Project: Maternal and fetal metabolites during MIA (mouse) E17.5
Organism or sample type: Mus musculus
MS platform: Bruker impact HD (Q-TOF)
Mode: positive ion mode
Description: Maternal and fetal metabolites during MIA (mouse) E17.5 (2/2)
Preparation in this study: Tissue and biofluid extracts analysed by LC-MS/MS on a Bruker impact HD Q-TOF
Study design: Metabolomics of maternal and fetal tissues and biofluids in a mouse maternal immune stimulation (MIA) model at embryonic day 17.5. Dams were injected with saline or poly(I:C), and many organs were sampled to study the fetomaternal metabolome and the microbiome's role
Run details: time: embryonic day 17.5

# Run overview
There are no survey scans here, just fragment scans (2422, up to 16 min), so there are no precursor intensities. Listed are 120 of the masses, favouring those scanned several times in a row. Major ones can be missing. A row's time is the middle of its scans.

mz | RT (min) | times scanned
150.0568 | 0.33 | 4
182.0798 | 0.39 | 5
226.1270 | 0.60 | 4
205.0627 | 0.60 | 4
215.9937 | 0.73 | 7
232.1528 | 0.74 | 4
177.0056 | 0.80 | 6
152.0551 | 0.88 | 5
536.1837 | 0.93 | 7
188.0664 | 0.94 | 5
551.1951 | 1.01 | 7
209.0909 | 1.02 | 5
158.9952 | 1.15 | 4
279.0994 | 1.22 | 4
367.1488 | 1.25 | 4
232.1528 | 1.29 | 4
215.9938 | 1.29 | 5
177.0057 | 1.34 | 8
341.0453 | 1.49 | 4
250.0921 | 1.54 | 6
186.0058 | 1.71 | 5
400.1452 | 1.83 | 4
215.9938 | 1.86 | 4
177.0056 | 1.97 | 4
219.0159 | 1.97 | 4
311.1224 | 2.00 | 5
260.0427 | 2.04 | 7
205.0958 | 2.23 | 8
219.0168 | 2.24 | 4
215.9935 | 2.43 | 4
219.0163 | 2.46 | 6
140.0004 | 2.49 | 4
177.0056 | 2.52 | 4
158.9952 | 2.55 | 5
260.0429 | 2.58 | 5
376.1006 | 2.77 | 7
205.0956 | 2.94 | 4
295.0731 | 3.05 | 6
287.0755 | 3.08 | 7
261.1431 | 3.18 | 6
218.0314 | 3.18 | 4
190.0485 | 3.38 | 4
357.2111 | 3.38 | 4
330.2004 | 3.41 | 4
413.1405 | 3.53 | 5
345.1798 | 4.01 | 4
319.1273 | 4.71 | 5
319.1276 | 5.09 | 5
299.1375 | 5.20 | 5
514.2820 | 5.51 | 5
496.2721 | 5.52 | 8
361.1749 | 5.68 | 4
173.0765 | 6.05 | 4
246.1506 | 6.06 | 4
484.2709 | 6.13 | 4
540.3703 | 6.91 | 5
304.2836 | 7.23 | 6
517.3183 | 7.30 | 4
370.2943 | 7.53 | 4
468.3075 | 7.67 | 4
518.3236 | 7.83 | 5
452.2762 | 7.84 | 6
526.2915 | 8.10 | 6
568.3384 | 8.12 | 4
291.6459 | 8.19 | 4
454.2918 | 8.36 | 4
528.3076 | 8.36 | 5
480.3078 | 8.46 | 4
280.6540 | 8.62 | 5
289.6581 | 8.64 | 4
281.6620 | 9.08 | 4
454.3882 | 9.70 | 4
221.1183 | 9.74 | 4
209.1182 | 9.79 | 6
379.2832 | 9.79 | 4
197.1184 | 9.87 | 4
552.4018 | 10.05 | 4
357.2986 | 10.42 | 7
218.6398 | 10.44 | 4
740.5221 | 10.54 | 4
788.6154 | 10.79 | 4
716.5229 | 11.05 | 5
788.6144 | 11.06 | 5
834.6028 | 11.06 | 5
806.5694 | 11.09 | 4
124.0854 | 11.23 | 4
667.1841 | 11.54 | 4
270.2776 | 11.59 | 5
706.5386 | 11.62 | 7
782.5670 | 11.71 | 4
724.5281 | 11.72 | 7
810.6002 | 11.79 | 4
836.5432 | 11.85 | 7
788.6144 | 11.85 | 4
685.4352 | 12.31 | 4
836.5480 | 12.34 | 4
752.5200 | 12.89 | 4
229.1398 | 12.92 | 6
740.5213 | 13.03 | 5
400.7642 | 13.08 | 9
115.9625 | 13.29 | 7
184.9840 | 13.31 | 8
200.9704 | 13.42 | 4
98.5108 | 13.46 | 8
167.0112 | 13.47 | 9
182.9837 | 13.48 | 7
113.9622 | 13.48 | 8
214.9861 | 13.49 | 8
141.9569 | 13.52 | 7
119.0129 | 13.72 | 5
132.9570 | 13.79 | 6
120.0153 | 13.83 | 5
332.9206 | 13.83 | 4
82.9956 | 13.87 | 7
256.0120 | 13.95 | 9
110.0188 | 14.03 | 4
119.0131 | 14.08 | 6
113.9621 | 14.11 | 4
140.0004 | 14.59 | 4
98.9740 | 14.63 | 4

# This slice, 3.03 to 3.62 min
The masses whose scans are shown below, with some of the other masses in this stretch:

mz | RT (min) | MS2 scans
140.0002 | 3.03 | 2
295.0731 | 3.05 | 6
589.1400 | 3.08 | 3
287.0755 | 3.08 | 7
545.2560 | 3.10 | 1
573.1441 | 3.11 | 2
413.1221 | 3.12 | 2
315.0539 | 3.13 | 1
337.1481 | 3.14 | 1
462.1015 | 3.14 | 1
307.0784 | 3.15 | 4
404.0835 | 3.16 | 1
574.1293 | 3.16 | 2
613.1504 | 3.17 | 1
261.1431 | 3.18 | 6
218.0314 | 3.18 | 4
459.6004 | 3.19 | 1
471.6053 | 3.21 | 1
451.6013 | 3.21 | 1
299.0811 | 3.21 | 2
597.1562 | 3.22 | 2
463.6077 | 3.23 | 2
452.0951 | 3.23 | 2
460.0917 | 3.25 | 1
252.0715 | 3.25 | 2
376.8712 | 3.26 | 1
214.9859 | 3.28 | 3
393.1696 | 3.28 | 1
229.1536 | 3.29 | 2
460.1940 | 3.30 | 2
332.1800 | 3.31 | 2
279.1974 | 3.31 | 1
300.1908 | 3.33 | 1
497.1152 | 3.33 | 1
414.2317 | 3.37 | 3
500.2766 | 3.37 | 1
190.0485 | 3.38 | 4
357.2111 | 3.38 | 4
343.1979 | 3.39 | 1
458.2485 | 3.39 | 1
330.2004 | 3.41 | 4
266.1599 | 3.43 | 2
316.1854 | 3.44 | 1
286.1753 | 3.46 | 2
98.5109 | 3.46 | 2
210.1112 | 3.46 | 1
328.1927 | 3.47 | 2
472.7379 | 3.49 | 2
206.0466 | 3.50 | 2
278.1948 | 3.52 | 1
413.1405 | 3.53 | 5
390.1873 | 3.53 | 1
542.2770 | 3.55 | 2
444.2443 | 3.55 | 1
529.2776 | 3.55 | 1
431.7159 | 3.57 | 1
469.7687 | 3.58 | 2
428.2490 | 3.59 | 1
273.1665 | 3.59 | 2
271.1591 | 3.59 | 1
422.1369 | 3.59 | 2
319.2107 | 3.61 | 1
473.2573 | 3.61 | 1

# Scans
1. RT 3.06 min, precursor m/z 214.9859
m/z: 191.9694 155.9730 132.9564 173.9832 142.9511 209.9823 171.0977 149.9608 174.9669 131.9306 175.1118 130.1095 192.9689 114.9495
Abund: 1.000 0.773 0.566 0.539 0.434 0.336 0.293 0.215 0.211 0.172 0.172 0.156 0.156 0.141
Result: Reads as inorganic or metal-containing ion. A better scan would help confirm this.

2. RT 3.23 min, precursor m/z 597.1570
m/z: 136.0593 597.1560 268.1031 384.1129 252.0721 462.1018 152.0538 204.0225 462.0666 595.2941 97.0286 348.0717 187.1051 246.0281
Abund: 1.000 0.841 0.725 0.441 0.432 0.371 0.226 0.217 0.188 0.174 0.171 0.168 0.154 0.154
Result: Tentative composition C20H26N10O10P+.
Possible structures for C20H25N10O10P [M+H]+ (probability): 0.15 Nc1ncnc2c1ncn2C1OC(COP(=O)(O)OC2C(CO)OC(n3cnc4c(N)ncnc43)C2O)C(O)C1O | 0.06 Nc1ncnc2c1ncn2C1OC(COP(=O)(O)OC2C(O)C(CO)OC2n2cnc3c(N)ncnc32)C(O)C1O | 0.05 Nc1nc2c(ncn2C2OC(CO)C(O)C2OP(=O)(O)OCC2OC(n3cnc4c(N)ncnc43)CC2O)c(=O)[nH]1 | 0.03 Nc1nc2c(ncn2C2OC(CO)CC2OP(=O)(O)COC2OC(n3cnc4c(N)ncnc43)C(O)C2O)c(=O)[nH]1 | 0.71 something else
Assigned peaks: 597.1560: C20H26N10O10P+ (precursor) | 204.0225: C5H6N3O6+ | 152.0538: C4H10NO5+ | 136.0593: C4H10NO4+ | 97.0286: C5H5O2+

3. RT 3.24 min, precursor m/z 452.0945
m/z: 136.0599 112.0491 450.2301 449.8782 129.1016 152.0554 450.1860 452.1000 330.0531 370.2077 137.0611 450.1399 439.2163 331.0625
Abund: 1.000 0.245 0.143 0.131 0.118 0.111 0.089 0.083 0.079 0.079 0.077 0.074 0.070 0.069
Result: Fragments with one fitting formula: 129.1016 C6H13N2O+. No formula scored well. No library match.

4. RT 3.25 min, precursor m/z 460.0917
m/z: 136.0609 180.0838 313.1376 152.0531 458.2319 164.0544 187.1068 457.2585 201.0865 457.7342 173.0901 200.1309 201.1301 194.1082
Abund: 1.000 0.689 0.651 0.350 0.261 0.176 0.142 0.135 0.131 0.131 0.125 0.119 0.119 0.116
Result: Fragments with one fitting formula: 173.0901 C7H13N2O3+. Candidate ion formulas, none certain: C22H17F3N3O3S+, score 0.57. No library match.

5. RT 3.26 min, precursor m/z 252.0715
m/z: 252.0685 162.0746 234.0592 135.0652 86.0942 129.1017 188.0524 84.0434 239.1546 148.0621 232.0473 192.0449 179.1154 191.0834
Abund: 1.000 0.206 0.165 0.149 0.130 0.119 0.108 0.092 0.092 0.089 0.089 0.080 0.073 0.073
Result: The ion is C9H10N5O4+. A better scan would help confirm this.

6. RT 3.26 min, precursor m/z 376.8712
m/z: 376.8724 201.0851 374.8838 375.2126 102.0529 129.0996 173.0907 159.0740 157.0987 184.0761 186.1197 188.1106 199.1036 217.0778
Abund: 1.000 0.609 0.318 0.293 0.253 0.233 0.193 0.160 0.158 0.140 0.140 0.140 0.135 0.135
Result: Fragments with one fitting formula: 102.0529 C4H8NO2+. No formula scored well. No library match.

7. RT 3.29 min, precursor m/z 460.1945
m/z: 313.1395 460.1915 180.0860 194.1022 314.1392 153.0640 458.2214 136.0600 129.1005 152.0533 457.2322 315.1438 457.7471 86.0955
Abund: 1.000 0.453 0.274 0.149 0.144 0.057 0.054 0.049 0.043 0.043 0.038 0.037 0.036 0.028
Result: [M+H]+ of C20H25N7O6, probably 5-methyltetrahydrofolic acid, CN1c2c(nc(N)[nH]c2=O)NCC1CNc1ccc(C(=O)NC(CCC(=O)O)C(=O)O)cc1. Class: Pteridines and derivatives.
Possible structures for C20H25N7O6 [M+H]+ (probability): 0.76 5-methyltetrahydrofolic acid, CN1c2c(nc(N)[nH]c2=O)NCC1CNc1ccc(C(=O)NC(CCC(=O)O)C(=O)O)cc1 | 0.24 something else
Assigned peaks: 460.1915: C20H26N7O6+ (precursor) | 314.1392: C19H16N5+ | 194.1022: C8H12N5O+ (piece *CC1CNc2nc(N)[nH]c(=O)c2N1C) | 153.0640: C7H9N2O2+ | 152.0533: C4H10NO5+ | 129.1005: C6H13N2O+

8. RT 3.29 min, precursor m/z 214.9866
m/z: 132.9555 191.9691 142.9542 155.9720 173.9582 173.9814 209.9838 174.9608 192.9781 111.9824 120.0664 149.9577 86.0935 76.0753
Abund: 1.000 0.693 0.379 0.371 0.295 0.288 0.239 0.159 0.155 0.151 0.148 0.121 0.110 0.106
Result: Reads as inorganic or metal-containing ion.

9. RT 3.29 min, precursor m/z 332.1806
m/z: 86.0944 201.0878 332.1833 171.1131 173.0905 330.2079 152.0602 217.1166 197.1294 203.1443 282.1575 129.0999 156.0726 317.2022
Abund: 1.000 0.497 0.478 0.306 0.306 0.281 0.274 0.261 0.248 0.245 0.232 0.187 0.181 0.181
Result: Tentative composition C14H26N3O6+.

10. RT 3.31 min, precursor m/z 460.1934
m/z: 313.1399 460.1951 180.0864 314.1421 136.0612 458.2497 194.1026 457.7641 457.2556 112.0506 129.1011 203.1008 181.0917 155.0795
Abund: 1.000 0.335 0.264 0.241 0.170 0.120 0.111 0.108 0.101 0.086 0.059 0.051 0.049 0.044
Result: [M+H]+ of C20H25N7O6, probably 5-methyltetrahydrofolic acid, CN1c2c(nc(N)[nH]c2=O)NCC1CNc1ccc(C(=O)NC(CCC(=O)O)C(=O)O)cc1. Class: Pteridines and derivatives.
Possible structures for C20H25N7O6 [M+H]+ (probability): 0.73 5-methyltetrahydrofolic acid, CN1c2c(nc(N)[nH]c2=O)NCC1CNc1ccc(C(=O)NC(CCC(=O)O)C(=O)O)cc1 | 0.27 something else
Assigned peaks: 460.1951: C20H26N7O6+ (precursor) | 194.1026: C8H12N5O+ (piece *CC1CNc2nc(N)[nH]c(=O)c2N1C) | 180.0864: C7H10N5O+ (piece *C1CNc2nc(N)[nH]c(=O)c2N1C) | 155.0795: C7H11N2O2+ | 136.0612: C5H6N5+ | 129.1011: C6H13N2O+

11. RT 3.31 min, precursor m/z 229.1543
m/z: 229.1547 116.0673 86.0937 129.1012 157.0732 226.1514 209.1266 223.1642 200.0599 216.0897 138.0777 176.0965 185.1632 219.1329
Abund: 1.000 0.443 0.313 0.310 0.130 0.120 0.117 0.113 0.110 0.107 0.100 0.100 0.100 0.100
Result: Precursor loses CO2 to 185.1632. No formula scored well. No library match.

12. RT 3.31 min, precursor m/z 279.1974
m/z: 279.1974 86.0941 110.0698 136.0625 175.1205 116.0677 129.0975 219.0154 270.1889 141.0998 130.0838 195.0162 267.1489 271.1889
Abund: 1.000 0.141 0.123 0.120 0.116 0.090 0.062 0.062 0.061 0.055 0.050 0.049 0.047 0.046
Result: No formula scored well. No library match.

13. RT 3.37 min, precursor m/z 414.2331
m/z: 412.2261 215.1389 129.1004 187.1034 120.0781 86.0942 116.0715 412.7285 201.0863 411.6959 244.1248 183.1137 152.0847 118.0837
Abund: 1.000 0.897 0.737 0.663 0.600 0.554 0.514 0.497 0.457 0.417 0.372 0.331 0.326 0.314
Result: No formula scored well. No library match.

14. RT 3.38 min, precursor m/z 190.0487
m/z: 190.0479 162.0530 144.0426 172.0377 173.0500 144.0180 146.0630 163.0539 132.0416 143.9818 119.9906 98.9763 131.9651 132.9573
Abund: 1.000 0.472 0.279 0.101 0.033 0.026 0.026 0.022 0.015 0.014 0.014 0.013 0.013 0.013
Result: Tentatively Kynurenic acid, O=C(O)c1cc(=O)c2ccccc2[nH]1 (C10H7NO3, [M+H]+). A better scan would help confirm this.
Possible structures for C10H7NO3 [M+H]+ (probability): 0.53 Kynurenic acid, O=C(O)c1cc(=O)c2ccccc2[nH]1 | 0.10 8-hydroxy-2-quinolinecarboxylic acid, O=C(O)c1ccc2cccc(O)c2n1 | 0.37 something else
Assigned peaks: 190.0479: C10H8NO3+ (precursor) | 172.0377: C10H6NO2+ (H2O lost) | 162.0530: C9H8NO2+ (CO lost) | 144.0426: C9H6NO+ (CH2O2 lost)

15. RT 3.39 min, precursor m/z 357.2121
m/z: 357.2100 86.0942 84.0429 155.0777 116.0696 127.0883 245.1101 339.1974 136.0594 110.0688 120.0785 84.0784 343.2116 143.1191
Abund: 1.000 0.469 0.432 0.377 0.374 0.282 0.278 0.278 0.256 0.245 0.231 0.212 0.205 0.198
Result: Tentative composition C16H29N4O5+. This spectrum alone may not be enough to confirm it.

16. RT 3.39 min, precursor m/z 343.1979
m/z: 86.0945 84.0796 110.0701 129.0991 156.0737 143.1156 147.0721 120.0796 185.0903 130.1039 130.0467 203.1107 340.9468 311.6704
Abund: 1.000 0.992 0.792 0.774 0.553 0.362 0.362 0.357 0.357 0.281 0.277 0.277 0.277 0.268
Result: Fragments with one fitting formula: 120.0796 C8H10N+, 84.0796 C5H10N+. No formula scored well. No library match.

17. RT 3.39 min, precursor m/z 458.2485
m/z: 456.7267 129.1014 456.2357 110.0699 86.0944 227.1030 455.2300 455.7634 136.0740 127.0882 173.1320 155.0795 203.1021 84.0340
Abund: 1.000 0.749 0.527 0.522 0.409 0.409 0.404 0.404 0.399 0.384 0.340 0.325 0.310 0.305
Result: Fragments with one fitting formula: 173.1320 C13H17+. No formula scored well. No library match.

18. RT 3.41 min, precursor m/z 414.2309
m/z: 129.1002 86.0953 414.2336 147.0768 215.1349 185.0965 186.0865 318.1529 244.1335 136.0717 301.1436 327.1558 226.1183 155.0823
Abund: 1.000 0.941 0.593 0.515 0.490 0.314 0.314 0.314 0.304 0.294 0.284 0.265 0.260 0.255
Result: Fragments with one fitting formula: 86.0953 C5H12N+. No formula scored well. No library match.

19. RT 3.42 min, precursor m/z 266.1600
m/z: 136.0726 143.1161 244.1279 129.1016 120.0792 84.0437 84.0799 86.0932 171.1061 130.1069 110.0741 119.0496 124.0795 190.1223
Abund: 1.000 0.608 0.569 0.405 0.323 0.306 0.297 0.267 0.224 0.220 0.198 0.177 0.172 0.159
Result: Fragments with one fitting formula: 129.1016 C6H13N2O+, 120.0792 C8H10N+, 84.0799 C5H10N+. No formula scored well. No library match.

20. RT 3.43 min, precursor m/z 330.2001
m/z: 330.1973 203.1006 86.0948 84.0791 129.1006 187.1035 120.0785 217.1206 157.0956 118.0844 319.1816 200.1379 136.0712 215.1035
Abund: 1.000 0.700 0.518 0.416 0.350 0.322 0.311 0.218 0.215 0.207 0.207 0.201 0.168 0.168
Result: Tentative composition C15H28N3O5+. A better scan would help confirm this.
Possible structures for C15H27N3O5 [M+H]+ (probability): 0.25 Thr-Pro-Ile, CCC(C)C(NC(=O)C1CCCN1C(=O)C(N)C(C)O)C(=O)O | 0.07 Thr-Pro-Leu, CC(C)CC(NC(=O)C1CCCN1C(=O)C(N)C(C)O)C(=O)O | 0.03 CCC(C)C(NC(=O)C1CCCCN1C(=O)C(N)CO)C(=O)O | 0.65 something else
Assigned peaks: 330.1973: C15H28N3O5+ (precursor) | 217.1206: C14H17O2+ | 203.1006: C8H15N2O4+ | 200.1379: C9H18N3O2+ | 157.0956: C7H13N2O2+ | 136.0712: C3H10N3O3+ | 129.1006: C6H13N2O+ | 120.0785: C8H10N+ | 118.0844: C5H12NO2+ | 86.0948: C5H12N+ | 84.0791: C5H10N+

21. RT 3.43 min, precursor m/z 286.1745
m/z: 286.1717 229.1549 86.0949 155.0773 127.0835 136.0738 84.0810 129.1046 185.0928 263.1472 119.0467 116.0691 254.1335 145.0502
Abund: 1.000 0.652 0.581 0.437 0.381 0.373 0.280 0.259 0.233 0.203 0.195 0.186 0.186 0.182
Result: Fragments with one fitting formula: 116.0691 C5H10NO2+, 86.0949 C5H12N+, 84.0810 C5H10N+. No formula scored well. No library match.

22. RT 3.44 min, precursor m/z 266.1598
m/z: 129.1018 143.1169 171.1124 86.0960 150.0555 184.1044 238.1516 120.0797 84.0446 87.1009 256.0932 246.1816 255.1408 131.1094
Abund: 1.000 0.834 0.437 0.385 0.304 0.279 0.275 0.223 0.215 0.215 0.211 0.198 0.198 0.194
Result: Precursor loses C6H12O6 to 86.0960. Fragments with one fitting formula: 129.1018 C6H13N2O+, 120.0797 C8H10N+, 86.0960 C5H12N+. No formula scored well. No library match.

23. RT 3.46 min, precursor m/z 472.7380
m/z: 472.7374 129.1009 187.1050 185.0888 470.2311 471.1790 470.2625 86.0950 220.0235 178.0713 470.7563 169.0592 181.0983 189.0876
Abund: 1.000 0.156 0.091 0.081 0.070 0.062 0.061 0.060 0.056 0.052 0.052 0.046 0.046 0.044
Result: Fragments with one fitting formula: 86.0950 C5H12N+. No formula scored well. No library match.

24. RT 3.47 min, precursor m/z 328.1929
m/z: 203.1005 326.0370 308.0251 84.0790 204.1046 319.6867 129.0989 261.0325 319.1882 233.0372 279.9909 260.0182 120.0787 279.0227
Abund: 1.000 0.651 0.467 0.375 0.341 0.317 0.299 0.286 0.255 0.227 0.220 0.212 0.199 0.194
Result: Fragments with one fitting formula: 84.0790 C5H10N+. No formula scored well. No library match.

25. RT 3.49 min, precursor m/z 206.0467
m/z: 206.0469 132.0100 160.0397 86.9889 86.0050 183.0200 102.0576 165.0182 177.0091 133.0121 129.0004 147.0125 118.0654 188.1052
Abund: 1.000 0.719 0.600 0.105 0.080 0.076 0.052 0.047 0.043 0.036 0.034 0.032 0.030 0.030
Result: Ion C7H12NO4S+, likely [M+H]+ of C7H11NO4S; structure open.
Possible structures for C7H11NO4S [M+H]+ (probability): 0.18 2-ethoxycarbonyl-1,3-thiazolidine-4-carboxylic acid, CCOC(=O)C1NC(C(=O)O)CS1 | 0.09 CC(C(=O)O)C1NC(C(=O)O)CS1 (in silico) | 0.73 something else
Assigned peaks: 206.0469: C7H12NO4S+ (precursor) | 132.0100: C4H6NO2S+ (C3H6O2 lost) | 129.0004: C5H5O2S+ (C2H7NO2 lost) | 86.9889: C3H3OS+ | 86.0050: C3H4NS+

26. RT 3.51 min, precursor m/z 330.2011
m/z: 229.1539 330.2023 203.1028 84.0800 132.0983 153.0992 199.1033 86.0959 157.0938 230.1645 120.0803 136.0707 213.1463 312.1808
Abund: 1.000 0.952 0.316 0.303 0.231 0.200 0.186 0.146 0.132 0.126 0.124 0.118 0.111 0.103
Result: Fragments with one fitting formula: 120.0803 C8H10N+, 86.0959 C5H12N+, 84.0800 C5H10N+. No formula scored well. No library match.

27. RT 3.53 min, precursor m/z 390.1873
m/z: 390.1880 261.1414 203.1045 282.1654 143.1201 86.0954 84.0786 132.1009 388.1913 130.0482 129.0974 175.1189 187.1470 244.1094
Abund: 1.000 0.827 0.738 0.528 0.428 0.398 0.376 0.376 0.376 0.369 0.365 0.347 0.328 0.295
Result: Fragments with one fitting formula: 130.0482 C5H8NO3+, 86.0954 C5H12N+. No formula scored well. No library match.

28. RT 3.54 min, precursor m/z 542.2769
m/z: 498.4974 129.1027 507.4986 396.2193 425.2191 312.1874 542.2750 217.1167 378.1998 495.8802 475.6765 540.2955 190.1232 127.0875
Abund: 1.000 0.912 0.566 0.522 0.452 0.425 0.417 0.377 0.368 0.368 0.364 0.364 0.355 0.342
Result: Precursor loses C6H10O4 to 396.2193. No formula scored well. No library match.

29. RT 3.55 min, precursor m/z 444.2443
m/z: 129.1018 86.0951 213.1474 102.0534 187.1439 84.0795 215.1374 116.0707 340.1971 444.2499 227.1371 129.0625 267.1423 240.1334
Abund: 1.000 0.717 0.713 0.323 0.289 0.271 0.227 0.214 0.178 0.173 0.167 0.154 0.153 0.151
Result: Fragments with one fitting formula: 129.1018 C6H13N2O+, 116.0707 C5H10NO2+, 102.0534 C4H8NO2+, 86.0951 C5H12N+, 84.0795 C5H10N+. No formula scored well. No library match.

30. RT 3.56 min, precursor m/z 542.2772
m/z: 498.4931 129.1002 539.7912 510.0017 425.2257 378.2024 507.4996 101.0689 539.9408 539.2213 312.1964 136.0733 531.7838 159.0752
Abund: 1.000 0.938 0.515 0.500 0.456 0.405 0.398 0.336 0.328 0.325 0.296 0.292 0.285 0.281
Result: Fragments with one fitting formula: 101.0689 C4H9N2O+. No formula scored well. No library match.

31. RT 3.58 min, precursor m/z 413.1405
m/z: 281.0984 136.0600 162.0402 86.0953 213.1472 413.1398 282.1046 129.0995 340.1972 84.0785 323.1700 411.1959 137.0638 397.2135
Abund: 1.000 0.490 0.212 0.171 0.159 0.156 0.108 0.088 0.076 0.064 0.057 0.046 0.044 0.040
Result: [M+H]+ of C15H20N6O8; probably N6-Threonylcarbamoyladenosine, CC(O)C(NC(=O)Nc1ncnc2c1ncn2C1OC(CO)C(O)C1O)C(=O)O or a near isomer.
Possible structures for C15H20N6O8 [M+H]+ (probability): 0.38 N6-Threonylcarbamoyladenosine, CC(O)C(NC(=O)Nc1ncnc2c1ncn2C1OC(CO)C(O)C1O)C(=O)O | 0.05 CC(O)C(NC(=O)N(c1ncnc2nc[nH]c12)C1OC(CO)C(O)C1O)C(=O)O | 0.03 CC(O)C(NC(=O)Nc1ncnc2nc[nH]c12)C(=O)OC1OC(CO)C(O)C1O | 0.54 something else
Assigned peaks: 413.1398: C15H21N6O8+ (precursor) | 162.0402: C6H4N5O+ | 86.0953: C5H12N+

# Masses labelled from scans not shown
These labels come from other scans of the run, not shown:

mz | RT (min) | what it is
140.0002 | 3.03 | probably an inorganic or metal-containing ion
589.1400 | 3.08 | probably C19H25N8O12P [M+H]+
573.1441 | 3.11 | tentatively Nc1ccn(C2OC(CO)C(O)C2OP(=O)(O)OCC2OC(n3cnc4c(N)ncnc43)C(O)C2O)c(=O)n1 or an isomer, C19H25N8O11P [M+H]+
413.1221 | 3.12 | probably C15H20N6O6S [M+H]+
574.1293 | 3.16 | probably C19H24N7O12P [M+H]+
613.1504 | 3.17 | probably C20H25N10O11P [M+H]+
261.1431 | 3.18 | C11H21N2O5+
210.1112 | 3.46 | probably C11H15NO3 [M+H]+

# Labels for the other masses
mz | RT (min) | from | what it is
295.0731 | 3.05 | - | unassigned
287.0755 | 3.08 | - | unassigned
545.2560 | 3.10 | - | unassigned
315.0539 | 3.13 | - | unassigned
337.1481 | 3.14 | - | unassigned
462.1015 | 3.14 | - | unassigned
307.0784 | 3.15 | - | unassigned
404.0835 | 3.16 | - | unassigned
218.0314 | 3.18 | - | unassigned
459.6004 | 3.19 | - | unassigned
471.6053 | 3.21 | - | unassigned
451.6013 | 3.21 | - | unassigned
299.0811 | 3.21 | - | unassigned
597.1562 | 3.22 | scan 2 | tentatively C20H26N10O10P+
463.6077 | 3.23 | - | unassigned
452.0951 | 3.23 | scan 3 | unassigned
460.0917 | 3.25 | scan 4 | unassigned
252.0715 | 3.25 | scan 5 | probably C9H10N5O4+
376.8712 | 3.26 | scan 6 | unassigned
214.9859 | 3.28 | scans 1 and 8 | probably an inorganic or metal-containing ion
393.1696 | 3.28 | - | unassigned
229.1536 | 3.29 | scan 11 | unassigned
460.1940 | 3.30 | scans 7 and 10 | likely 5-methyltetrahydrofolic acid, C20H25N7O6 [M+H]+
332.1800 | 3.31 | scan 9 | tentatively C14H26N3O6+
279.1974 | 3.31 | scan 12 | unassigned
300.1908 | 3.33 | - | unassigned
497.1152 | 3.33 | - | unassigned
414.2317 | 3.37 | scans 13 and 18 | unassigned
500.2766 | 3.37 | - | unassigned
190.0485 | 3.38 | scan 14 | tentatively Kynurenic acid, C10H7NO3 [M+H]+
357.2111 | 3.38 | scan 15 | tentatively C16H29N4O5+
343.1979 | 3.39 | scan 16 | unassigned
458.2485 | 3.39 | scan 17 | unassigned
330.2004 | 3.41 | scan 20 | tentatively C15H28N3O5+
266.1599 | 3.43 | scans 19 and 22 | unassigned
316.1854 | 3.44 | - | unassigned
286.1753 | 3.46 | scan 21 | unassigned
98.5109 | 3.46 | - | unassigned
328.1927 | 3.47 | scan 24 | unassigned
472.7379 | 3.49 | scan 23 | unassigned
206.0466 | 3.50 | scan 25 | probably C7H11NO4S [M+H]+
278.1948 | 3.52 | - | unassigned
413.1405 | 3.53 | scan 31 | likely N6-Threonylcarbamoyladenosine or an isomer, C15H20N6O8 [M+H]+
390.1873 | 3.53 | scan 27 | unassigned
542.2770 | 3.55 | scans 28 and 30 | unassigned
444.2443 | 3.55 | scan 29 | unassigned
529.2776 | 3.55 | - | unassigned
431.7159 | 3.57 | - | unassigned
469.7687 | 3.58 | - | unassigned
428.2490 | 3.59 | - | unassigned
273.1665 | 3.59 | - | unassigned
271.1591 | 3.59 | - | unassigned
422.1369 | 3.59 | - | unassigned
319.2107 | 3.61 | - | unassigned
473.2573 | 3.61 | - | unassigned